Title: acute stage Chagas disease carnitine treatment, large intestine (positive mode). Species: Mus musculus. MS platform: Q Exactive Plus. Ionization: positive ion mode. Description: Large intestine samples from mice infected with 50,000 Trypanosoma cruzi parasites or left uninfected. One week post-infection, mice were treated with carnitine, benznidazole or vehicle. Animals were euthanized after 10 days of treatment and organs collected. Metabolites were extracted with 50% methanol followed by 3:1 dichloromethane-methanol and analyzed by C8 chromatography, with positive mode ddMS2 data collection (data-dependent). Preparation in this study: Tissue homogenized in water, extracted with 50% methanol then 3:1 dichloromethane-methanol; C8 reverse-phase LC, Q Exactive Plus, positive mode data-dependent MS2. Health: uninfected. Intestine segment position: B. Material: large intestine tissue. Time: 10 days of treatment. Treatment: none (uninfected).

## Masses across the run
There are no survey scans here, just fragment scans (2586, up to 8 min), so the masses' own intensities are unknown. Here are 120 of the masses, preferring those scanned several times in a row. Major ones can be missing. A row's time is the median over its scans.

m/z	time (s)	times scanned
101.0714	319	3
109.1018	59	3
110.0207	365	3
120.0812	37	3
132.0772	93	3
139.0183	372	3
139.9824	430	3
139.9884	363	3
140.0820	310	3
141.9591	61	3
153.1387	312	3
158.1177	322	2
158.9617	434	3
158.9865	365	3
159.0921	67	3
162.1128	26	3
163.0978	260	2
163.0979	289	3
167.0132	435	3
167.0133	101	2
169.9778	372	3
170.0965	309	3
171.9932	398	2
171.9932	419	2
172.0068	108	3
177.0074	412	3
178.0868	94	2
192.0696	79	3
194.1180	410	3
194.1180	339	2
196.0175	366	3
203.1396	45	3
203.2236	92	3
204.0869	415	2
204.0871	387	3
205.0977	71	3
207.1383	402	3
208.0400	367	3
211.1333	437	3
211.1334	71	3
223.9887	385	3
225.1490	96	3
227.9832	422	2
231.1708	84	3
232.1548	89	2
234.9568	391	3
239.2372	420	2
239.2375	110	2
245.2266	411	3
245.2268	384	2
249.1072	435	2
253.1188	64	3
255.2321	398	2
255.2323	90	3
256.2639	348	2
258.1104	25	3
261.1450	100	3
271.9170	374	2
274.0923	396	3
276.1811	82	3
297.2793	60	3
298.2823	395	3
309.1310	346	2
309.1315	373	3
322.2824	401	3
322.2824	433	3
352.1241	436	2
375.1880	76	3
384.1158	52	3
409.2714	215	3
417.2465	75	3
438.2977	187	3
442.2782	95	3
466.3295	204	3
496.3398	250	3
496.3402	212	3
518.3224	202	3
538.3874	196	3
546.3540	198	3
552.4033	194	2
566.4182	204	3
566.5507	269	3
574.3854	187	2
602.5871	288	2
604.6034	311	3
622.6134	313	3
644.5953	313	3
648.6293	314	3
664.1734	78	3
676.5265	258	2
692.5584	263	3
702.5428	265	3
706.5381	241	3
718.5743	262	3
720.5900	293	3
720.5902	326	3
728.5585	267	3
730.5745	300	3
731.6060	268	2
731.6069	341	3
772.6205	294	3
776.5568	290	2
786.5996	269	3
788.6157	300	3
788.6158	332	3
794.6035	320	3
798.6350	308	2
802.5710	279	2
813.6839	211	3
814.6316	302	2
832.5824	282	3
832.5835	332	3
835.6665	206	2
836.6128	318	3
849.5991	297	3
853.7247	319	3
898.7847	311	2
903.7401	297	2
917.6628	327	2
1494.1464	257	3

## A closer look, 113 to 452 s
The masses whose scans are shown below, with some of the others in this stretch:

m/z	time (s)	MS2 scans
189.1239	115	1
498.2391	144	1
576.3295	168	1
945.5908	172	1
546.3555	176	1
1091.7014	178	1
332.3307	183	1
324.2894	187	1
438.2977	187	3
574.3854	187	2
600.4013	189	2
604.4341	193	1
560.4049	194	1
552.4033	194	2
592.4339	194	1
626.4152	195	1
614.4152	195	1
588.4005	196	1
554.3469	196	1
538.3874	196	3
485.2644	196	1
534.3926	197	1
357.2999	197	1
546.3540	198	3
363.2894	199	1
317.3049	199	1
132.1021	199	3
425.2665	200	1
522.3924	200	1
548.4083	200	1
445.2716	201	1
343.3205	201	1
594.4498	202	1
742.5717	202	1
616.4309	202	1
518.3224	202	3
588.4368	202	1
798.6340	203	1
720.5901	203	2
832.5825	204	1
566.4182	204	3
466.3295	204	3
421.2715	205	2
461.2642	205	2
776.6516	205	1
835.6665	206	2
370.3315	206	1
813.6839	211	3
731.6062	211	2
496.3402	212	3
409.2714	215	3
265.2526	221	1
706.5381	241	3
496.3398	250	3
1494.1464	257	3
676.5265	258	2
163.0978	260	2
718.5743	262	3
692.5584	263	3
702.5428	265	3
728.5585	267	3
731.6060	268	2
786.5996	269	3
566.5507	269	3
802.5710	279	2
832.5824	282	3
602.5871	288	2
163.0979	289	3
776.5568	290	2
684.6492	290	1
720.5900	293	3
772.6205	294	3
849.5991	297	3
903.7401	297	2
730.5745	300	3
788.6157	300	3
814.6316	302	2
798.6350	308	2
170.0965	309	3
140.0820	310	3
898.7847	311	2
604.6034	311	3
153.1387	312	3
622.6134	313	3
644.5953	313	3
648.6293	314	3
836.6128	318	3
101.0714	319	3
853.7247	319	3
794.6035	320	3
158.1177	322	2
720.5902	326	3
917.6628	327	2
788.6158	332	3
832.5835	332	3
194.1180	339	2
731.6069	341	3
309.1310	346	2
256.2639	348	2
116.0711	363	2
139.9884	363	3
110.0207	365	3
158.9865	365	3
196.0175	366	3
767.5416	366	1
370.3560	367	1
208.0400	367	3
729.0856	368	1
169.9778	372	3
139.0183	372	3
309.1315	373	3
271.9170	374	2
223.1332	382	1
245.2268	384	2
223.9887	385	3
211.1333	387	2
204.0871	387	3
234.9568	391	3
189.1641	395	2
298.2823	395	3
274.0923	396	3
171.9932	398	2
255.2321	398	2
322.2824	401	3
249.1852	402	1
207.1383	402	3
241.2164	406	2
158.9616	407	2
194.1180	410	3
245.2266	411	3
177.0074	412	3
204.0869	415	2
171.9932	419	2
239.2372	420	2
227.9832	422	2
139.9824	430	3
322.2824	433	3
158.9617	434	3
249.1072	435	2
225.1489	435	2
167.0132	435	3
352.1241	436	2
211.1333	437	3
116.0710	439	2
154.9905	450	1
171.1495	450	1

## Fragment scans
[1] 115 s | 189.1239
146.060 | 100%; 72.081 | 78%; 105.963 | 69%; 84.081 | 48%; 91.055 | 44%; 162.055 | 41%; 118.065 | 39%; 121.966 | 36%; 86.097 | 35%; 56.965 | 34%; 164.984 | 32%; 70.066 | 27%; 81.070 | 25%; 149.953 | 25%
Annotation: Tentative composition C8H17N2O3+. A better scan would help confirm this.

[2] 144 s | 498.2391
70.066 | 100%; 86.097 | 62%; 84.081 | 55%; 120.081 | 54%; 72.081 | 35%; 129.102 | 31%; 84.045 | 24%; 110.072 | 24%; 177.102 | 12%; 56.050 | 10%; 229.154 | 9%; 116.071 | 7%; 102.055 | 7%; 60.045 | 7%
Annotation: Ranked ion formulas (unconfirmed): C30H32N3O4+, score 0.14. By mass alone: 120.081 C8H10N+, 116.071 C5H10NO2+, 110.072 C5H8N3+, 102.055 C4H8NO2+, 86.097 C5H12N+, 84.081 C5H10N+, 84.045 C4H6NO+, 72.081 C4H10N+, 70.066 C4H8N+, 60.045 C2H6NO+, 56.050 C3H6N+. Often a marker: 120.081 (phenylalanine immonium), 110.072 (histidine immonium), 84.081 (lysine or pipecolate immonium); isomers are possible.

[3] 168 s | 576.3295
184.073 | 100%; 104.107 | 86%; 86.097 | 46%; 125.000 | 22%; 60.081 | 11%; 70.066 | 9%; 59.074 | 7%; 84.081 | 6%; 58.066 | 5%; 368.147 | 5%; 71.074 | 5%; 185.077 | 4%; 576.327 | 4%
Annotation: Ion C28H51NO9P+, likely [M+H]+ of C28H50NO9P; structure open. Estimated probability 0.95. Likely class: Glycerophospholipids.
Peak formulas, by exact mass:
  m/z 576.327 C28H51NO9P+ precursor
  m/z 368.147 C14H27NO8P+
  m/z 184.073 C5H15NO4P+
  m/z 125.000 C2H6O4P+
  m/z 104.107 C5H14NO+
  m/z 86.097 C5H12N+
  m/z 84.081 C5H10N+
  m/z 70.066 C4H8N+
  m/z 60.081 C3H10N+
  m/z 58.066 C3H8N+

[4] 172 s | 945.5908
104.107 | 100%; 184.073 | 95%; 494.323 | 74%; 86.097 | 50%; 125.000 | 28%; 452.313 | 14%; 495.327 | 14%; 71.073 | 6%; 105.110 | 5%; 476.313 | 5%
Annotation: By mass alone: 104.107 C5H14NO+, 86.097 C5H12N+. Often a marker: 104.107 (choline); isomers are possible.

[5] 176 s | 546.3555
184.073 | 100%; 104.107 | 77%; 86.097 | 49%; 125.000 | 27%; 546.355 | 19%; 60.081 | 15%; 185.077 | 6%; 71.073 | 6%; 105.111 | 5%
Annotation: LPC 20:3, C28H52NO7P, [M+H]+; lysophosphatidylcholine by its class-specific fragments.
Peak formulas, by exact mass:
  m/z 546.355 C28H53NO7P+ precursor
  m/z 184.073 C5H15NO4P+
  m/z 125.000 C2H6O4P+
  m/z 104.107 C5H14NO+
  m/z 86.097 C5H12N+
  m/z 60.081 C3H10N+

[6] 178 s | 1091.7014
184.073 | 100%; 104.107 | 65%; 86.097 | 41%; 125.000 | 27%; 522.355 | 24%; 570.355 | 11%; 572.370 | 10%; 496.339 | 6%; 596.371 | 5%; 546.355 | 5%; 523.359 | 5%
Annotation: Comes out with scan 5, and together they fit one molecule, C28H52NO7P, as [M+H]+ there and [2M+H]+ here. Tentatively the lipid LPC 20:3 (C28H52NO7P, [2M+H]+). This ion alone may not settle the call. Estimated probability 0.55.
Peak formulas, by exact mass:
  m/z 184.073 C5H15NO4P+
  m/z 125.000 C2H6O4P+
  m/z 104.107 C5H14NO+
  m/z 86.097 C5H12N+

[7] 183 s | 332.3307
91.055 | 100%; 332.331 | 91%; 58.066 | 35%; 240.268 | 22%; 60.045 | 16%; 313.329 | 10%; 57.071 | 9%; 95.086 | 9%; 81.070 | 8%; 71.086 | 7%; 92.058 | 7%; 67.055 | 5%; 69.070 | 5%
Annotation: [M]+ of C23H42N; probably Benzyl-dimethyl-tetradecylammonium, CCCCCCCCCCCCCC[N+](C)(C)Cc1ccccc1 or a near isomer. Estimated probability 0.89. Likely class: Benzene and substituted derivatives.
Peak formulas, by exact mass:
  m/z 332.331 C23H42N+ precursor
  m/z 240.268 C16H34N+ loss of C7H8
  m/z 95.086 C7H11+
  m/z 91.055 C7H7+
  m/z 81.070 C6H9+
  m/z 71.086 C5H11+
  m/z 69.070 C5H9+
  m/z 67.055 C5H7+
  m/z 58.066 C3H8N+
  m/z 57.071 C4H9+

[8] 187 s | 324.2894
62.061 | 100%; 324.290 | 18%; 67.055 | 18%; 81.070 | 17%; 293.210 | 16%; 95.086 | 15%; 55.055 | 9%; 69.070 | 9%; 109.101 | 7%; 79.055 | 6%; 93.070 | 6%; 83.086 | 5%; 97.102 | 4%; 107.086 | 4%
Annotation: Tentatively the lipid NAE 18:2 (C20H37NO2, [M+H]+). Estimated probability 0.54.
Peak formulas, by exact mass:
  m/z 324.290 C20H38NO2+ precursor
  m/z 109.101 C8H13+
  m/z 107.086 C8H11+
  m/z 97.102 C7H13+
  m/z 95.086 C7H11+
  m/z 93.070 C7H9+
  m/z 83.086 C6H11+
  m/z 81.070 C6H9+
  m/z 79.055 C6H7+
  m/z 69.070 C5H9+
  m/z 67.055 C5H7+
  m/z 62.061 C2H8NO+
  m/z 55.055 C4H7+

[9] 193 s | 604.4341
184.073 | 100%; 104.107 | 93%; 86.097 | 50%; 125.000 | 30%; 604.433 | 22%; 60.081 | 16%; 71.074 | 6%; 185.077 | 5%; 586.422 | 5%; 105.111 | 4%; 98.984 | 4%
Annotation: [M+H]+ of LPC 24:2, C32H62NO7P (rule-based lipid annotation).
Peak formulas, by exact mass:
  m/z 604.433 C32H63NO7P+ precursor
  m/z 586.422 C32H61NO6P+ loss of H2O
  m/z 184.073 C5H15NO4P+
  m/z 125.000 C2H6O4P+
  m/z 104.107 C5H14NO+
  m/z 98.984 H4O4P+
  m/z 86.097 C5H12N+
  m/z 60.081 C3H10N+

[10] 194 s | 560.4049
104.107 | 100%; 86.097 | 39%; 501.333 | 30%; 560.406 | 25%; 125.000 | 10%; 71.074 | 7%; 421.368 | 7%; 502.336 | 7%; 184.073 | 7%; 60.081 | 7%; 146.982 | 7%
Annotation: Ion C30H59NO6P+, likely [M+H]+ of C30H58NO6P; structure open. Estimated probability 0.93. Likely class: Glycerophospholipids.
Peak formulas, by exact mass:
  m/z 560.406 C30H59NO6P+ precursor
  m/z 501.333 C27H50O6P+ loss of C3H9N
  m/z 421.368 C27H49O3+
  m/z 184.073 C5H15NO4P+
  m/z 125.000 C2H6O4P+
  m/z 104.107 C5H14NO+
  m/z 86.097 C5H12N+
  m/z 60.081 C3H10N+

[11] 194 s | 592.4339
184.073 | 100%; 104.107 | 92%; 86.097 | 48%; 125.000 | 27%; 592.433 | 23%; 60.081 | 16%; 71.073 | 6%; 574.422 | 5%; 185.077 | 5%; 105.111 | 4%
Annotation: Fragments are those of a lysophosphatidylcholine. Mass fits LPC 23:1, C31H62NO7P, as [M+H]+.
Peak formulas, by exact mass:
  m/z 592.433 C31H63NO7P+ precursor
  m/z 574.422 C31H61NO6P+ loss of H2O
  m/z 184.073 C5H15NO4P+
  m/z 125.000 C2H6O4P+
  m/z 104.107 C5H14NO+
  m/z 86.097 C5H12N+
  m/z 60.081 C3H10N+

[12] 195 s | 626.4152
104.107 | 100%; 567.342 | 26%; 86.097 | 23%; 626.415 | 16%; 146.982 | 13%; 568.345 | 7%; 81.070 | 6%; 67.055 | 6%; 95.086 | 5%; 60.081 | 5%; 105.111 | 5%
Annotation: Appears at about the same time as scan 9, and together they fit one molecule, C32H62NO7P, as [M+H]+ there and [M+Na]+ here. Tentatively the lipid LPC 24:2 (C32H62NO7P, [M+Na]+). Estimated probability 0.54.
Peak formulas, by exact mass:
  m/z 626.415 C32H62NNaO7P+ precursor
  m/z 567.342 C29H53NaO7P+ loss of C3H9N
  m/z 146.982 C2H5NaO4P+
  m/z 104.107 C5H14NO+
  m/z 95.086 C7H11+
  m/z 86.097 C5H12N+
  m/z 81.070 C6H9+
  m/z 67.055 C5H7+
  m/z 60.081 C3H10N+

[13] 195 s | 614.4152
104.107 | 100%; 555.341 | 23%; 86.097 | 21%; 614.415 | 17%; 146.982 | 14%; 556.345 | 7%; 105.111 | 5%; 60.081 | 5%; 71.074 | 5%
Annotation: Appears at about the same time as scan 11, and together they fit one molecule, C31H62NO7P, as [M+H]+ there and [M+Na]+ here. Tentatively the lipid LPC 23:1 (C31H62NO7P, [M+Na]+). Estimated probability 0.52.
Peak formulas, by exact mass:
  m/z 614.415 C31H62NNaO7P+ precursor
  m/z 555.341 C28H53NaO7P+ loss of C3H9N
  m/z 146.982 C2H5NaO4P+
  m/z 104.107 C5H14NO+
  m/z 86.097 C5H12N+
  m/z 60.081 C3H10N+

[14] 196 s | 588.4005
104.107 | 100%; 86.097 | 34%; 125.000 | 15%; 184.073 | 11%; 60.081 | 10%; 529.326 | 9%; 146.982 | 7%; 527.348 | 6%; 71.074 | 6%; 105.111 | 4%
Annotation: Tentatively the lipid LPC 21:0 (C29H60NO7P, [M+Na]+). Estimated probability 0.67.
Peak formulas, by exact mass:
  m/z 529.326 C26H51NaO7P+ loss of C3H9N
  m/z 527.348 C27H53NaO6P+ loss of C2H7NO
  m/z 146.982 C2H5NaO4P+
  m/z 104.107 C5H14NO+
  m/z 86.097 C5H12N+
  m/z 60.081 C3H10N+

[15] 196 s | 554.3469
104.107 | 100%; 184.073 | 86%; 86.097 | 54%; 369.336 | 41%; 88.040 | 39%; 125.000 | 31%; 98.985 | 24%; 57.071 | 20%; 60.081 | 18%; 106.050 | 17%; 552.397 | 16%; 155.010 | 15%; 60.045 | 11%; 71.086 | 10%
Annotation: Tentatively the lipid LPS 20:0 (C26H52NO9P, [M+H]+). Estimated probability 0.68.
Peak formulas, by exact mass:
  m/z 369.336 C23H45O3+
  m/z 184.073 C5H15NO4P+
  m/z 155.010 C3H8O5P+
  m/z 125.000 C2H6O4P+
  m/z 106.050 C3H8NO3+
  m/z 104.107 C5H14NO+
  m/z 98.985 H4O4P+
  m/z 88.040 C3H6NO2+
  m/z 86.097 C5H12N+
  m/z 71.086 C5H11+
  m/z 60.081 C3H10N+
  m/z 60.045 C2H6NO+
  m/z 57.071 C4H9+

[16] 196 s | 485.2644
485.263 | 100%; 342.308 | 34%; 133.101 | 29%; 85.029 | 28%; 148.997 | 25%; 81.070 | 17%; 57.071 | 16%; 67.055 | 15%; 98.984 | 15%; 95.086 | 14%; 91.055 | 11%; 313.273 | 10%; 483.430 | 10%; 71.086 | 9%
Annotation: Ion C23H43NaO7P+, likely [M+Na]+ of C23H43O7P; structure open. A better scan would help confirm this. Estimated probability 0.71.
Peak formulas, by exact mass:
  m/z 485.263 C23H43NaO7P+ precursor
  m/z 313.273 C19H37O3+
  m/z 148.997 C2H7NaO4P+
  m/z 133.101 C10H13+
  m/z 95.086 C7H11+
  m/z 91.055 C7H7+
  m/z 85.029 C4H5O2+
  m/z 81.070 C6H9+
  m/z 71.086 C5H11+
  m/z 67.055 C5H7+
  m/z 57.071 C4H9+
Possible structures for C23H43O7P [M+Na]+ (probability):
  0.32 CCCCCC=CCC=CCCCCCCCC(=O)OCC(O)COP(=O)(O)OCC
  0.68 none of these

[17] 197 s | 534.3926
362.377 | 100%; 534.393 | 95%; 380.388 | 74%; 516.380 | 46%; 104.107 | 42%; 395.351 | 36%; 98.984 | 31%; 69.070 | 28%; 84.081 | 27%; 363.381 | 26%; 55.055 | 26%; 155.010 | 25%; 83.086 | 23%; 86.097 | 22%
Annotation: Tentatively the lipid LPC O-20:2 (C28H56NO6P, [M+H]+). Estimated probability 0.70.
Peak formulas, by exact mass:
  m/z 534.393 C28H57NO6P+ precursor
  m/z 516.380 C28H55NO5P+ loss of H2O
  m/z 395.351 C25H47O3+
  m/z 380.388 C25H50NO+
  m/z 362.377 C25H48N+
  m/z 155.010 C3H8O5P+
  m/z 104.107 C5H14NO+
  m/z 98.984 H4O4P+
  m/z 86.097 C5H12N+
  m/z 84.081 C5H10N+
  m/z 83.086 C6H11+
  m/z 69.070 C5H9+
  m/z 55.055 C4H7+

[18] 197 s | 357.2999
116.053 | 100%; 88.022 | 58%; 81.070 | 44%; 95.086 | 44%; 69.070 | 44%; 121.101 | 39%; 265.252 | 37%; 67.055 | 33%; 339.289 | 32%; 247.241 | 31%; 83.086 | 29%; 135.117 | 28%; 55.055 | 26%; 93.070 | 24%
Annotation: Ion formula C21H41O4+; adduct and structure open. Estimated probability 1.00.
Peak formulas, by exact mass:
  m/z 339.289 C21H39O3+ loss of H2O
  m/z 265.252 C18H33O+ loss of C3H8O3
  m/z 247.241 C18H31+
  m/z 135.117 C10H15+
  m/z 121.101 C9H13+
  m/z 95.086 C7H11+
  m/z 93.070 C7H9+
  m/z 83.086 C6H11+
  m/z 81.070 C6H9+
  m/z 69.070 C5H9+
  m/z 67.055 C5H7+
  m/z 55.055 C4H7+

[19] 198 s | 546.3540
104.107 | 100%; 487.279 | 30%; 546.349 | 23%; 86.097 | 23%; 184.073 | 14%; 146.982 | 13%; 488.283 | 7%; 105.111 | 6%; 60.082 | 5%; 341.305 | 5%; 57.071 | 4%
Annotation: Ion C26H54NNaO7P+, likely [M+Na]+ of C26H54NO7P; structure open. Estimated probability 0.98. Likely class: Glycerophospholipids.
Peak formulas, by exact mass:
  m/z 546.349 C26H54NNaO7P+ precursor
  m/z 487.279 C23H45NaO7P+ loss of C3H9N
  m/z 341.305 C21H41O3+
  m/z 146.982 C2H5NaO4P+
  m/z 104.107 C5H14NO+
  m/z 86.097 C5H12N+
  m/z 60.082 C3H10N+
  m/z 57.071 C4H9+

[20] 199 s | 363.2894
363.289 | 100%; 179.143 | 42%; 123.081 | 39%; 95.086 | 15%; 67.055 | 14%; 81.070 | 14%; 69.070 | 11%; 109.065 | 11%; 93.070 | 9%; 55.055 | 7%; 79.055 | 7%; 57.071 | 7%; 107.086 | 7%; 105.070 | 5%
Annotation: Tentatively methyl 11-(3,4-dimethyl-5-pentylfuran-2-yl)undec-10-enoate, CCCCCc1oc(C=CCCCCCCCCC(=O)OC)c(C)c1C or a related isomer (C23H38O3, [M+H]+). Estimated probability 0.55.
Peak formulas, by exact mass:
  m/z 363.289 C23H39O3+ precursor
  m/z 179.143 C12H19O+
  m/z 123.081 C8H11O+
  m/z 109.065 C7H9O+
  m/z 107.086 C8H11+
  m/z 105.070 C8H9+
  m/z 95.086 C7H11+
  m/z 93.070 C7H9+
  m/z 81.070 C6H9+
  m/z 79.055 C6H7+
  m/z 69.070 C5H9+
  m/z 67.055 C5H7+
  m/z 57.071 C4H9+
  m/z 55.055 C4H7+

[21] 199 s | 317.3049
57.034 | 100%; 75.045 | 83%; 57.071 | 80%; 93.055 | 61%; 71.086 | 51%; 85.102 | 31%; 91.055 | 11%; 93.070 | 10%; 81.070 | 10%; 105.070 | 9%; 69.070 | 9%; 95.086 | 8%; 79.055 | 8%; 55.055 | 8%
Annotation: Probably MG O-16:0, C19H40O3, as [M+H]+. Estimated probability 0.78.
Peak formulas, by exact mass:
  m/z 95.086 C7H11+
  m/z 93.070 C7H9+
  m/z 93.055 C3H9O3+
  m/z 85.102 C6H13+
  m/z 81.070 C6H9+
  m/z 79.055 C6H7+
  m/z 75.045 C3H7O2+
  m/z 71.086 C5H11+
  m/z 69.070 C5H9+
  m/z 57.071 C4H9+
  m/z 57.034 C3H5O+
  m/z 55.055 C4H7+

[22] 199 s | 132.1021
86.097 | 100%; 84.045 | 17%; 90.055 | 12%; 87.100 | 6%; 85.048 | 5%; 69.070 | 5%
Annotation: Tentatively Leucine, CC(C)CC(N)C(=O)O or a related isomer (C6H13NO2, [M+H]+). Estimated probability 0.65. Likely class: Carboxylic acids and derivatives.
Peak formulas, by exact mass:
  m/z 90.055 C3H8NO2+ loss of C3H6
  m/z 86.097 C5H12N+ loss of CH2O2
  m/z 84.045 C4H6NO+
  m/z 69.070 C5H9+ loss of CH5NO2

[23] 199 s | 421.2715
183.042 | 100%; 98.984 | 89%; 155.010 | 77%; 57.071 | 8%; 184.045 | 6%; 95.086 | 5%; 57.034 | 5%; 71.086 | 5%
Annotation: Tentative composition C21H42O6P+. Estimated probability 0.58.
Peak formulas, by exact mass:
  m/z 183.042 C5H12O5P+
  m/z 155.010 C3H8O5P+
  m/z 98.984 H4O4P+
  m/z 95.086 C7H11+
  m/z 71.086 C5H11+
  m/z 57.071 C4H9+
  m/z 57.034 C3H5O+

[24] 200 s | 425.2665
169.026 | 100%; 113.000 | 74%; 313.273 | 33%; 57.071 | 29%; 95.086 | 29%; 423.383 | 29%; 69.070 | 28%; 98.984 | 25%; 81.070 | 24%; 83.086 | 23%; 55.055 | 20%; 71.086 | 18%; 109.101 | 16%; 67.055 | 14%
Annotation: Tentatively CCCCCCCCCCCCCCCC(=O)OCC(O)COP(=O)(O)OC or a related isomer (C20H41O7P, [M+H]+). Estimated probability 0.64. Likely class: Glycerophospholipids.
Peak formulas, by exact mass:
  m/z 313.273 C19H37O3+
  m/z 169.026 C4H10O5P+
  m/z 113.000 CH6O4P+
  m/z 109.101 C8H13+
  m/z 98.984 H4O4P+
  m/z 95.086 C7H11+
  m/z 83.086 C6H11+
  m/z 81.070 C6H9+
  m/z 71.086 C5H11+
  m/z 69.070 C5H9+
  m/z 67.055 C5H7+
  m/z 57.071 C4H9+
  m/z 55.055 C4H7+

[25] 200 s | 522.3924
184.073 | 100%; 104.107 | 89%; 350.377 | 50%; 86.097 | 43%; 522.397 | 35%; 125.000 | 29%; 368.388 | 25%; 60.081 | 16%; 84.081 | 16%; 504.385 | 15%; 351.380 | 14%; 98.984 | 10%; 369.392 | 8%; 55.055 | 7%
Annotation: Tentatively the lipid LPC O-19:1 (C27H56NO6P, [M+H]+). Estimated probability 0.60.
Peak formulas, by exact mass:
  m/z 522.397 C27H57NO6P+ precursor
  m/z 504.385 C27H55NO5P+ loss of H2O
  m/z 368.388 C24H50NO+
  m/z 350.377 C24H48N+
  m/z 184.073 C5H15NO4P+
  m/z 125.000 C2H6O4P+
  m/z 104.107 C5H14NO+
  m/z 98.984 H4O4P+
  m/z 86.097 C5H12N+
  m/z 84.081 C5H10N+
  m/z 60.081 C3H10N+
  m/z 55.055 C4H7+

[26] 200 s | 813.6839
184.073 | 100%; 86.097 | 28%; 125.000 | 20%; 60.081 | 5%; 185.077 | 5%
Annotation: Lipid: SM 42:2;O2 (C47H93N2O6P, [M+H]+). Sum composition; the individual chains are not resolved.
Peak formulas, by exact mass:
  m/z 184.073 C5H15NO4P+
  m/z 125.000 C2H6O4P+
  m/z 86.097 C5H12N+
  m/z 60.081 C3H10N+

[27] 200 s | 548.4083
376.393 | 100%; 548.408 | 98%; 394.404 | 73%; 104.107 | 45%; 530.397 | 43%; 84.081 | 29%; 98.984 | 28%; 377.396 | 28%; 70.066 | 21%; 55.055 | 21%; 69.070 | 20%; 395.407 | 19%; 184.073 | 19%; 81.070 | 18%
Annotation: Ion C29H59NO6P+, likely [M+H]+ of C29H58NO6P; structure open. Estimated probability 0.88. Likely class: Glycerophospholipids.
Peak formulas, by exact mass:
  m/z 548.408 C29H59NO6P+ precursor
  m/z 530.397 C29H57NO5P+ loss of H2O
  m/z 394.404 C26H52NO+
  m/z 376.393 C26H50N+
  m/z 184.073 C5H15NO4P+
  m/z 104.107 C5H14NO+
  m/z 98.984 H4O4P+
  m/z 84.081 C5H10N+
  m/z 81.070 C6H9+
  m/z 70.066 C4H8N+
  m/z 69.070 C5H9+
  m/z 55.055 C4H7+

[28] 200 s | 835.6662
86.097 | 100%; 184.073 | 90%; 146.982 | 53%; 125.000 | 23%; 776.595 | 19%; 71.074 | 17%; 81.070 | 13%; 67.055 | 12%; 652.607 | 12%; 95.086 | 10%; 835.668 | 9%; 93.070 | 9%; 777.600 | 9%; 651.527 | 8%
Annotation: Appears at about the same time as scan 26, and together they fit one molecule, C47H93N2O6P, as [M+H]+ there and [M+Na]+ here. So this ion is probably C47H93N2NaO6P+.
Peak formulas, by exact mass:
  m/z 835.668 C47H93N2NaO6P+ precursor
  m/z 776.595 C44H84NNaO6P+ loss of C3H9N
  m/z 146.982 C2H5NaO4P+
  m/z 95.086 C7H11+
  m/z 93.070 C7H9+
  m/z 86.097 C5H12N+
  m/z 81.070 C6H9+
  m/z 67.055 C5H7+

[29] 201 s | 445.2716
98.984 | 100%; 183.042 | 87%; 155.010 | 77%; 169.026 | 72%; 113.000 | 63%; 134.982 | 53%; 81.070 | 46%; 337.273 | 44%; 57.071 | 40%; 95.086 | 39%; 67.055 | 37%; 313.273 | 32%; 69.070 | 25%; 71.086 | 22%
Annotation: Appears at about the same time as scan 16, and together they fit one molecule, C23H43O7P, as [M+Na]+ there and [M+H-H2O]+ here. That would make the ion C23H42O6P+.
Peak formulas, by exact mass:
  m/z 337.273 C21H37O3+
  m/z 313.273 C19H37O3+
  m/z 183.042 C5H12O5P+
  m/z 169.026 C4H10O5P+
  m/z 155.010 C3H8O5P+
  m/z 113.000 CH6O4P+
  m/z 98.984 H4O4P+
  m/z 95.086 C7H11+
  m/z 81.070 C6H9+
  m/z 71.086 C5H11+
  m/z 69.070 C5H9+
  m/z 67.055 C5H7+
  m/z 57.071 C4H9+

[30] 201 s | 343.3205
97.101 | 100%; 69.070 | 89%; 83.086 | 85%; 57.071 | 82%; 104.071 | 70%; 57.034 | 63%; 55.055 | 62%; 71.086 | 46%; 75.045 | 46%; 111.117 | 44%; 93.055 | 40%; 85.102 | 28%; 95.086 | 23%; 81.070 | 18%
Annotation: Probably MG O-18:1, C21H42O3, as [M+H]+. Estimated probability 0.76.
Peak formulas, by exact mass:
  m/z 111.117 C8H15+
  m/z 97.101 C7H13+
  m/z 95.086 C7H11+
  m/z 93.055 C3H9O3+
  m/z 85.102 C6H13+
  m/z 83.086 C6H11+
  m/z 81.070 C6H9+
  m/z 75.045 C3H7O2+
  m/z 71.086 C5H11+
  m/z 69.070 C5H9+
  m/z 57.071 C4H9+
  m/z 57.034 C3H5O+
  m/z 55.055 C4H7+

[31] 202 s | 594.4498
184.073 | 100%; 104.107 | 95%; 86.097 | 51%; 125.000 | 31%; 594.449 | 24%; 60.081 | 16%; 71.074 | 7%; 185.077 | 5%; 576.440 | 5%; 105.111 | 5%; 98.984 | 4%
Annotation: Level 3: LPC 23:0 | C31H64NO7P | [M+H]+.
Peak formulas, by exact mass:
  m/z 594.449 C31H65NO7P+ precursor
  m/z 576.440 C31H63NO6P+ loss of H2O
  m/z 184.073 C5H15NO4P+
  m/z 125.000 C2H6O4P+
  m/z 104.107 C5H14NO+
  m/z 98.984 H4O4P+
  m/z 86.097 C5H12N+
  m/z 60.081 C3H10N+

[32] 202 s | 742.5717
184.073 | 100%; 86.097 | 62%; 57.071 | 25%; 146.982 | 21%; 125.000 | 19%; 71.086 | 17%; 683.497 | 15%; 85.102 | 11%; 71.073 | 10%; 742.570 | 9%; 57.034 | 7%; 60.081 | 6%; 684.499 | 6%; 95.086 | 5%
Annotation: Tentative composition C40H82NNaO7P+. Estimated probability 0.53.
Peak formulas, by exact mass:
  m/z 742.570 C40H82NNaO7P+ precursor
  m/z 683.497 C37H73NaO7P+ loss of C3H9N
  m/z 146.982 C2H5NaO4P+
  m/z 95.086 C7H11+
  m/z 86.097 C5H12N+
  m/z 85.102 C6H13+
  m/z 71.086 C5H11+
  m/z 60.081 C3H10N+
  m/z 57.071 C4H9+
  m/z 57.034 C3H5O+

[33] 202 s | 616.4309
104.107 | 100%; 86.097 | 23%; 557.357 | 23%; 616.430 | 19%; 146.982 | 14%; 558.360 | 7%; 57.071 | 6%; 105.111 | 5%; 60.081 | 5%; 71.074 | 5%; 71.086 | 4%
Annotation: Appears at about the same time as scan 31, and the two masses fit one molecule, C31H64NO7P, as [M+H]+ there and [M+Na]+ here. So this ion is probably C31H64NNaO7P+.
Peak formulas, by exact mass:
  m/z 616.430 C31H64NNaO7P+ precursor
  m/z 557.357 C28H55NaO7P+ loss of C3H9N
  m/z 146.982 C2H5NaO4P+
  m/z 104.107 C5H14NO+
  m/z 86.097 C5H12N+
  m/z 71.086 C5H11+
  m/z 60.081 C3H10N+
  m/z 57.071 C4H9+

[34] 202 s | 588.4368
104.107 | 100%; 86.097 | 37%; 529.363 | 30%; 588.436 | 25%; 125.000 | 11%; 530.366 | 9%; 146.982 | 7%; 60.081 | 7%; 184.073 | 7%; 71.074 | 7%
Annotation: Probably LPC O-22:0, C30H64NO6P, as [M+Na]+. Estimated probability 0.73.
Peak formulas, by exact mass:
  m/z 588.436 C30H64NNaO6P+ precursor
  m/z 529.363 C27H55NaO6P+ loss of C3H9N
  m/z 146.982 C2H5NaO4P+
  m/z 104.107 C5H14NO+
  m/z 86.097 C5H12N+
  m/z 60.081 C3H10N+

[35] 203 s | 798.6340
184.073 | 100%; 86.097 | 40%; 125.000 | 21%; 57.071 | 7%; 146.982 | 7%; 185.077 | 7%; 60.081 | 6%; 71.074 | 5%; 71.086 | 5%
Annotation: Probably PC O-38:3, C46H88NO7P, as [M+H]+. A better scan would help confirm this. Estimated probability 0.87.
Peak formulas, by exact mass:
  m/z 184.073 C5H15NO4P+
  m/z 125.000 C2H6O4P+
  m/z 86.097 C5H12N+
  m/z 71.086 C5H11+
  m/z 60.081 C3H10N+
  m/z 57.071 C4H9+

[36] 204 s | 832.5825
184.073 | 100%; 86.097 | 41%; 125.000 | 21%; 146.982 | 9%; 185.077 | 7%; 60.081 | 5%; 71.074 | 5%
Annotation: Tentative composition C46H84NNaO8P+. Estimated probability 0.57.
Peak formulas, by exact mass:
  m/z 146.982 C2H5NaO4P+
  m/z 86.097 C5H12N+
  m/z 60.081 C3H10N+

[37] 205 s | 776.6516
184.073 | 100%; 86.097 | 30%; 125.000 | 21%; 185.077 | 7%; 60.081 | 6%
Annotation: Level 3: PC O-36:0 | C44H90NO7P | [M+H]+.
Peak formulas, by exact mass:
  m/z 184.073 C5H15NO4P+
  m/z 125.000 C2H6O4P+
  m/z 86.097 C5H12N+
  m/z 60.081 C3H10N+

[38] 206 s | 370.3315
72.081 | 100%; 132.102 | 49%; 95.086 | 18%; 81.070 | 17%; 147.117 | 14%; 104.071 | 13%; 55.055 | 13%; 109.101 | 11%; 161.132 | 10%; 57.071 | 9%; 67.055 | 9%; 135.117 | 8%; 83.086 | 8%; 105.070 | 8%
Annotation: Tentatively 2-(heptadecanoylamino)pentanoic acid, CCCCCCCCCCCCCCCCC(=O)NC(CCC)C(=O)O or a related isomer (C22H43NO3, [M+H]+). Estimated probability 0.52. Likely class: Carboxylic acids and derivatives.
Peak formulas, by exact mass:
  m/z 161.132 C12H17+
  m/z 147.117 C11H15+
  m/z 135.117 C10H15+
  m/z 132.102 C6H14NO2+
  m/z 109.101 C8H13+
  m/z 105.070 C8H9+
  m/z 104.071 C4H10NO2+
  m/z 95.086 C7H11+
  m/z 83.086 C6H11+
  m/z 81.070 C6H9+
  m/z 72.081 C4H10N+
  m/z 67.055 C5H7+
  m/z 57.071 C4H9+
  m/z 55.055 C4H7+
Possible structures for C22H43NO3 [M+H]+ (probability):
  0.10 2-(heptadecanoylamino)pentanoic acid, CCCCCCCCCCCCCCCCC(=O)NC(CCC)C(=O)O
  0.90 none of these

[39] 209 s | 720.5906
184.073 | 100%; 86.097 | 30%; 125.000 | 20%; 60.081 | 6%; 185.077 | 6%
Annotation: ether phosphatidylcholine; PC O-32:0; C40H82NO7P; [M+H]+. Only the total of carbons and double bonds is known.
Peak formulas, by exact mass:
  m/z 184.073 C5H15NO4P+
  m/z 125.000 C2H6O4P+
  m/z 86.097 C5H12N+
  m/z 60.081 C3H10N+

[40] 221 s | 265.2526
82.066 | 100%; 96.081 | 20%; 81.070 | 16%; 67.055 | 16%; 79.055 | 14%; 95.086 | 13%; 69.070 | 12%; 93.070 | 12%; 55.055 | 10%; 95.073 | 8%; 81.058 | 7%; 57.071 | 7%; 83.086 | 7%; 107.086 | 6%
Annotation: Ion formula C18H33O+; adduct and structure open.

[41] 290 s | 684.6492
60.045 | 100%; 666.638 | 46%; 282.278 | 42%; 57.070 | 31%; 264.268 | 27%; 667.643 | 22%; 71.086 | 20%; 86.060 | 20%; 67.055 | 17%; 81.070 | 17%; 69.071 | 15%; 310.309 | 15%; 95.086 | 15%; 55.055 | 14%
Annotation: Ion C42H86NO5+, likely [M+H]+ of C42H85NO5; structure open. Estimated probability 0.92. Likely class: Sphingolipids.
Peak formulas, by exact mass:
  m/z 666.638 C42H84NO4+ loss of H2O
  m/z 282.278 C18H36NO+
  m/z 95.086 C7H11+
  m/z 86.060 C4H8NO+
  m/z 81.070 C6H9+
  m/z 71.086 C5H11+
  m/z 69.071 C5H9+
  m/z 67.055 C5H7+
  m/z 60.045 C2H6NO+
  m/z 57.070 C4H9+
  m/z 55.055 C4H7+

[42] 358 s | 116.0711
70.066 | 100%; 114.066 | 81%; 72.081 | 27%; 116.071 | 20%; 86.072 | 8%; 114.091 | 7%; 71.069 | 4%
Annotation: Tentative composition C5H10NO2+. This spectrum alone may not be enough to confirm it. Estimated probability 0.70.
Peak formulas, by exact mass:
  m/z 116.071 C5H10NO2+ precursor
  m/z 72.081 C4H10N+ loss of CO2
  m/z 70.066 C4H8N+ loss of CH2O2
Possible structures for C5H9NO2 [M+H]+ (probability):
  0.43 Proline, O=C(O)C1CCCN1
  0.57 none of these

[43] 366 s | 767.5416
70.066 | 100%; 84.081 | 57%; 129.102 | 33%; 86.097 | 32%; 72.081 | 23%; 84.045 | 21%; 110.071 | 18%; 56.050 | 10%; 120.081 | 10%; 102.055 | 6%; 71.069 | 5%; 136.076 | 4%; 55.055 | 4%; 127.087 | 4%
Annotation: By mass alone: 120.081 C8H10N+, 110.071 C5H8N3+, 102.055 C4H8NO2+, 86.097 C5H12N+, 84.081 C5H10N+, 84.045 C4H6NO+, 72.081 C4H10N+, 70.066 C4H8N+, 56.050 C3H6N+. Often a marker: 110.071 (histidine immonium), 84.081 (lysine or pipecolate immonium), 84.045 (glutamate or glutamine fragment); isomers are possible.

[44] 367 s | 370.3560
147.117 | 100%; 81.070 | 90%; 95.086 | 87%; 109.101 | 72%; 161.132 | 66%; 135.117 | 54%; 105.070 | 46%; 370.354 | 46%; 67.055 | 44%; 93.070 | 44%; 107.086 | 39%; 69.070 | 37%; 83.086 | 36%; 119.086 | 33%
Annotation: By mass alone: 161.132 C12H17+, 147.117 C11H15+, 135.117 C10H15+, 119.086 C9H11+, 109.101 C8H13+, 107.086 C8H11+, 105.070 C8H9+, 95.086 C7H11+, 93.070 C7H9+, 83.086 C6H11+, 81.070 C6H9+, 69.070 C5H9+, 67.055 C5H7+.

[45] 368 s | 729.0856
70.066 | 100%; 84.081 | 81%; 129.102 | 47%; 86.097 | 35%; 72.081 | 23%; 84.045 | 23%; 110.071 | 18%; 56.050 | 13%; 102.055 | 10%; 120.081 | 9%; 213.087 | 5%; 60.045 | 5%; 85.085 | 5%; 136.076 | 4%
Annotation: By mass alone: 120.081 C8H10N+, 110.071 C5H8N3+, 102.055 C4H8NO2+, 86.097 C5H12N+, 84.081 C5H10N+, 84.045 C4H6NO+, 72.081 C4H10N+, 70.066 C4H8N+, 56.050 C3H6N+. Often a marker: 110.071 (histidine immonium), 86.097 (leucine or isoleucine immonium), 84.081 (lysine or pipecolate immonium); isomers are possible.

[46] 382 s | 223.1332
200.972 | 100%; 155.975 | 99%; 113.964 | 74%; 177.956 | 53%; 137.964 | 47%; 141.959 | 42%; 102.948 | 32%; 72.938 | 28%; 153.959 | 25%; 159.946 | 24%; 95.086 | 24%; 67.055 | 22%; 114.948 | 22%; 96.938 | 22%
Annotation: By mass alone: 95.086 C7H11+, 67.055 C5H7+.

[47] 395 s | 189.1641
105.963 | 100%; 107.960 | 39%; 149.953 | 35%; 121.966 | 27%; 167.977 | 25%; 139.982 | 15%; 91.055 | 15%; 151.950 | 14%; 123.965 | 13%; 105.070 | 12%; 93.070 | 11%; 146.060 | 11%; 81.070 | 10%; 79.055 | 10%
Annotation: Tentative composition C14H21+. This spectrum alone may not be enough to confirm it. Some main peaks are unassigned, so the spectrum may be mixed.

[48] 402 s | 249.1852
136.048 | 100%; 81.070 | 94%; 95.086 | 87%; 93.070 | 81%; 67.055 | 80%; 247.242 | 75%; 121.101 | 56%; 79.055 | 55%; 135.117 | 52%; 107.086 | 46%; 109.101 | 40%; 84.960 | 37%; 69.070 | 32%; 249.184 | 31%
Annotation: Ion formula C16H25O2+; adduct and structure open. Estimated probability 1.00.
Peak formulas, by exact mass:
  m/z 249.184 C16H25O2+ precursor
  m/z 135.117 C10H15+
  m/z 121.101 C9H13+
  m/z 109.101 C8H13+
  m/z 107.086 C8H11+
  m/z 95.086 C7H11+
  m/z 93.070 C7H9+
  m/z 81.070 C6H9+
  m/z 79.055 C6H7+
  m/z 69.070 C5H9+
  m/z 67.055 C5H7+

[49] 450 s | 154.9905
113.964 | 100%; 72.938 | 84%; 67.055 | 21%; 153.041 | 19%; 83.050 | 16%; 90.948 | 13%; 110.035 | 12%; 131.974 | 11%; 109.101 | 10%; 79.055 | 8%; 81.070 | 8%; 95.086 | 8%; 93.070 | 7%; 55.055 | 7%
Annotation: Probably not a sample metabolite as such: iron adduct ion, FeC4H7N2O+. Estimated probability 0.94.

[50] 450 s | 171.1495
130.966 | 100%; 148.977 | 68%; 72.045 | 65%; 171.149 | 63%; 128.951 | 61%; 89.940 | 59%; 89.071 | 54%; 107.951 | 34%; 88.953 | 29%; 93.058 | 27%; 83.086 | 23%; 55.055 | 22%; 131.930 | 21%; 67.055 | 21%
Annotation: Tentative composition C9H19N2O+. This spectrum alone may not be enough to confirm it. Some main peaks are unassigned, so the spectrum may be mixed.

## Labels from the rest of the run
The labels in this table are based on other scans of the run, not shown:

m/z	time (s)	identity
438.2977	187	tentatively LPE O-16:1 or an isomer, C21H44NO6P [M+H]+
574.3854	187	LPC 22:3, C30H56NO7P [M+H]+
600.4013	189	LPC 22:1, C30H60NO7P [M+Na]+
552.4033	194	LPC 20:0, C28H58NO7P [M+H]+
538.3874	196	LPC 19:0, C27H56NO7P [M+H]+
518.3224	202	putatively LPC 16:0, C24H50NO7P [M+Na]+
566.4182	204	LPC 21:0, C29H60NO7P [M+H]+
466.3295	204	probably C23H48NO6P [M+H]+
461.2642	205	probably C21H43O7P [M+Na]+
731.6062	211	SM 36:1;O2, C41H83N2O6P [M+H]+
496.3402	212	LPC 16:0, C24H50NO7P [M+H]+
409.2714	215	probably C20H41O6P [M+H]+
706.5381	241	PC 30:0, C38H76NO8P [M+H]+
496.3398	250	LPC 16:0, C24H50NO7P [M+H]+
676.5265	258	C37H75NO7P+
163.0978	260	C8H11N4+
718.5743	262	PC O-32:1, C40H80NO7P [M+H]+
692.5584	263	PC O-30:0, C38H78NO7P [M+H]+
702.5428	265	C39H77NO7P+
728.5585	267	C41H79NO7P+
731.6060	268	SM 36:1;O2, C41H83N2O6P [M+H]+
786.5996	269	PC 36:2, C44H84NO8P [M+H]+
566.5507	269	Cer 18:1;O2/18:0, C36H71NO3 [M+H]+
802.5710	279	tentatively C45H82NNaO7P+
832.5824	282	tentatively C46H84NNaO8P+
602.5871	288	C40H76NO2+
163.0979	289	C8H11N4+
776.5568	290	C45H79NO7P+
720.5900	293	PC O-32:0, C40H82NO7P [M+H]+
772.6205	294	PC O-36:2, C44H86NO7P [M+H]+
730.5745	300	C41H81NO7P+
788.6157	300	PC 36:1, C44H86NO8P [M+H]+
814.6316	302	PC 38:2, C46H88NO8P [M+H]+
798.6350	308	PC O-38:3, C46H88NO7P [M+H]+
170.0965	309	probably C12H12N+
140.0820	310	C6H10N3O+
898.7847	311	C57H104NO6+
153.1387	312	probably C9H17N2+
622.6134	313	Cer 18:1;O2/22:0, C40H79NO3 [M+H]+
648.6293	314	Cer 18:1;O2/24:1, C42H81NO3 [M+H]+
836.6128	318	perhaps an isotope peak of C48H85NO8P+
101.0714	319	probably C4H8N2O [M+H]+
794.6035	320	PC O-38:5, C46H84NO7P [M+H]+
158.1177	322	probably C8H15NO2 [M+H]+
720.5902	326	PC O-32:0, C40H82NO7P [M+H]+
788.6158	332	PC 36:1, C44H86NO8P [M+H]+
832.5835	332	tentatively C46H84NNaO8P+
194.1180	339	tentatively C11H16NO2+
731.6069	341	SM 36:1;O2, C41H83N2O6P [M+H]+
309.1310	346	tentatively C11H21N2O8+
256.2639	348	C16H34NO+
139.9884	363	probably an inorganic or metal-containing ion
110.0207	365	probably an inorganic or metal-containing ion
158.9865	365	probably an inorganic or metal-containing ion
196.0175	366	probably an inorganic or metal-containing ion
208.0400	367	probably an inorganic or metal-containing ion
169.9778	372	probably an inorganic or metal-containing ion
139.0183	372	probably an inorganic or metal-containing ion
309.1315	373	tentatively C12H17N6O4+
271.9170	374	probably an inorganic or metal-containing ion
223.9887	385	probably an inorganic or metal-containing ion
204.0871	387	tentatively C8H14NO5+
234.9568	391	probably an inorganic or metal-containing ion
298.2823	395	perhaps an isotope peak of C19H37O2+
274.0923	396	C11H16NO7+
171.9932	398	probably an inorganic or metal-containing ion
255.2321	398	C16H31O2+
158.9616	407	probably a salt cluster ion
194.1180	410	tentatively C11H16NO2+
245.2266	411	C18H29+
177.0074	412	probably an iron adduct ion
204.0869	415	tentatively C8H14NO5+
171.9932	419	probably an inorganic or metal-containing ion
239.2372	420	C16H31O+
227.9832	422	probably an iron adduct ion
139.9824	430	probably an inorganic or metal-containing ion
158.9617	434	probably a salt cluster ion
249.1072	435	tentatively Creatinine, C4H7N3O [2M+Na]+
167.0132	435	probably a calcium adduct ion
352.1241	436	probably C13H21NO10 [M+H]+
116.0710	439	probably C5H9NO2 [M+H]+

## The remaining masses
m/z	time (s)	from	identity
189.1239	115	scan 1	tentatively C8H17N2O3+
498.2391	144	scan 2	no label
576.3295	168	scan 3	probably C28H50NO9P [M+H]+
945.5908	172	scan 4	no label
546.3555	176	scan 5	LPC 20:3, C28H52NO7P [M+H]+
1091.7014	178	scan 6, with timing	probably [2M+H]+ of the molecule that gives 546.3555 (LPC 20:3)
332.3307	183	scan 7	likely Benzyl-dimethyl-tetradecylammonium or an isomer, C23H42N [M]+, usually a lab contaminant
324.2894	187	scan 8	tentatively NAE 18:2, C20H37NO2 [M+H]+
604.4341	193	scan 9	LPC 24:2, C32H62NO7P [M+H]+
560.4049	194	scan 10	probably C30H58NO6P [M+H]+
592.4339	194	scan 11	LPC 23:1, C31H62NO7P [M+H]+
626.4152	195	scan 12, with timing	probably [M+Na]+ of the molecule that gives 604.4341 (LPC 24:2)
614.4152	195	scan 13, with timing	probably [M+Na]+ of the molecule that gives 592.4339 (LPC 23:1)
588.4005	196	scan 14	tentatively LPC 21:0, C29H60NO7P [M+Na]+
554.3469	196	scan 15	tentatively LPS 20:0, C26H52NO9P [M+H]+
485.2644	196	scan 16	probably C23H43O7P [M+Na]+
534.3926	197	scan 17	tentatively LPC O-20:2, C28H56NO6P [M+H]+
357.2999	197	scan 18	C21H41O4+
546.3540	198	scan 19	probably C26H54NO7P [M+Na]+
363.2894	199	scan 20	tentatively methyl 11-(3,4-dimethyl-5-pentylfuran-2-yl)undec-10-enoate or an isomer, C23H38O3 [M+H]+
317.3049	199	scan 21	likely MG O-16:0, C19H40O3 [M+H]+
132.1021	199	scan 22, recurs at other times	tentatively Leucine or an isomer, C6H13NO2 [M+H]+ (perhaps background, or a peak's tail)
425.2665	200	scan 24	tentatively CCCCCCCCCCCCCCCC(=O)OCC(O)COP(=O)(O)OC or an isomer, C20H41O7P [M+H]+
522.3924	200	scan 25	tentatively LPC O-19:1, C27H56NO6P [M+H]+
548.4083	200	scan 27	probably C29H58NO6P [M+H]+
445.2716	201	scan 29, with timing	probably [M+H-H2O]+ of the molecule that gives 485.2644 (C23H43O7P)
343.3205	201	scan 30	likely MG O-18:1, C21H42O3 [M+H]+
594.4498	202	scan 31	LPC 23:0, C31H64NO7P [M+H]+
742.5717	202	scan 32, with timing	probably [M+Na]+ of the molecule that gives 720.5901 (PC O-32:0)
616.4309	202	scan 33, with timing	probably [M+Na]+ of the molecule that gives 594.4498 (LPC 23:0)
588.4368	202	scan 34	likely LPC O-22:0, C30H64NO6P [M+Na]+
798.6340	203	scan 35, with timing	likely PC O-38:3, C46H88NO7P [M+H]+, though it may just be [M+Na]+ of the molecule that gives 776.6516 (PC O-36:0)
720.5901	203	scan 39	PC O-32:0, C40H82NO7P [M+H]+
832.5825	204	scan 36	tentatively C46H84NNaO8P+
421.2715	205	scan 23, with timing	probably [M+H-H2O]+ of the molecule that gives 461.2642 (C21H43O7P)
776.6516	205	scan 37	PC O-36:0, C44H90NO7P [M+H]+
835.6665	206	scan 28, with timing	probably [M+Na]+ of the molecule that gives 813.6839 (SM 42:2;O2)
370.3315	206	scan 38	tentatively 2-(heptadecanoylamino)pentanoic acid or an isomer, C22H43NO3 [M+H]+
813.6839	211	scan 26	SM 42:2;O2, C47H93N2O6P [M+H]+
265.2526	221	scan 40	probably C18H33O+
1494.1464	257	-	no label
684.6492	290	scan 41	probably C42H85NO5 [M+H]+
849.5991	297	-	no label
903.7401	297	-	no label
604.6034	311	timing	probably [M+H-H2O]+ of the molecule that gives 622.6134 (Cer 18:1;O2/22:0)
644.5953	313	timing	probably [M+Na]+ of the molecule that gives 622.6134 (Cer 18:1;O2/22:0)
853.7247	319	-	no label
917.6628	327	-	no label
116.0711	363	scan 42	tentatively C5H10NO2+
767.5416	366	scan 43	no label
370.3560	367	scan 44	no label
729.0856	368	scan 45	no label
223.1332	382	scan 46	no label
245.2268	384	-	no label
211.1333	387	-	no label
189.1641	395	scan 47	tentatively C14H21+ (the spectrum may be mixed)
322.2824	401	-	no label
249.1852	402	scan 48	C16H25O2+
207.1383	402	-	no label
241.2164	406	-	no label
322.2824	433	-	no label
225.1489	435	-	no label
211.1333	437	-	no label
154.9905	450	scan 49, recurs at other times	probably an iron adduct ion (perhaps background, or a peak's tail)
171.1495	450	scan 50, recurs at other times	tentatively C9H19N2O+ (the spectrum may be mixed) (perhaps background, or a peak's tail)

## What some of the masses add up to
- At 176 s, 2 masses probably come from one molecule, LPC 20:3 (C28H52NO7P): 546.3555 [M+H]+ and 1091.7014 [2M+H]+.
- At 193 s, 2 masses probably come from one molecule, LPC 24:2 (C32H62NO7P): 604.4341 [M+H]+ and 626.4152 [M+Na]+.
- At 194 s, 2 masses probably come from one molecule, LPC 23:1 (C31H62NO7P): 592.4339 [M+H]+ and 614.4152 [M+Na]+.
- At 196 s, 2 masses probably come from one molecule, C23H43O7P: 485.2644 [M+Na]+ and 445.2716 [M+H-H2O]+.
- At 202 s, 2 masses probably come from one molecule, LPC 23:0 (C31H64NO7P): 594.4498 [M+H]+ and 616.4309 [M+Na]+.
- At 203 s, 2 masses probably come from one molecule, PC O-32:0 (C40H82NO7P): 720.5901 [M+H]+ and 742.5717 [M+Na]+.
- At 205 s, 2 masses probably come from one molecule, C21H43O7P: 461.2642 [M+Na]+ and 421.2715 [M+H-H2O]+.
- At 211 s, 2 masses probably come from one molecule, SM 42:2;O2 (C47H93N2O6P): 813.6839 [M+H]+ and 835.6665 [M+Na]+.
- At 313 s, 3 masses probably come from one molecule, Cer 18:1;O2/22:0 (C40H79NO3): 622.6134 [M+H]+, 644.5953 [M+Na]+ and 604.6034 [M+H-H2O]+.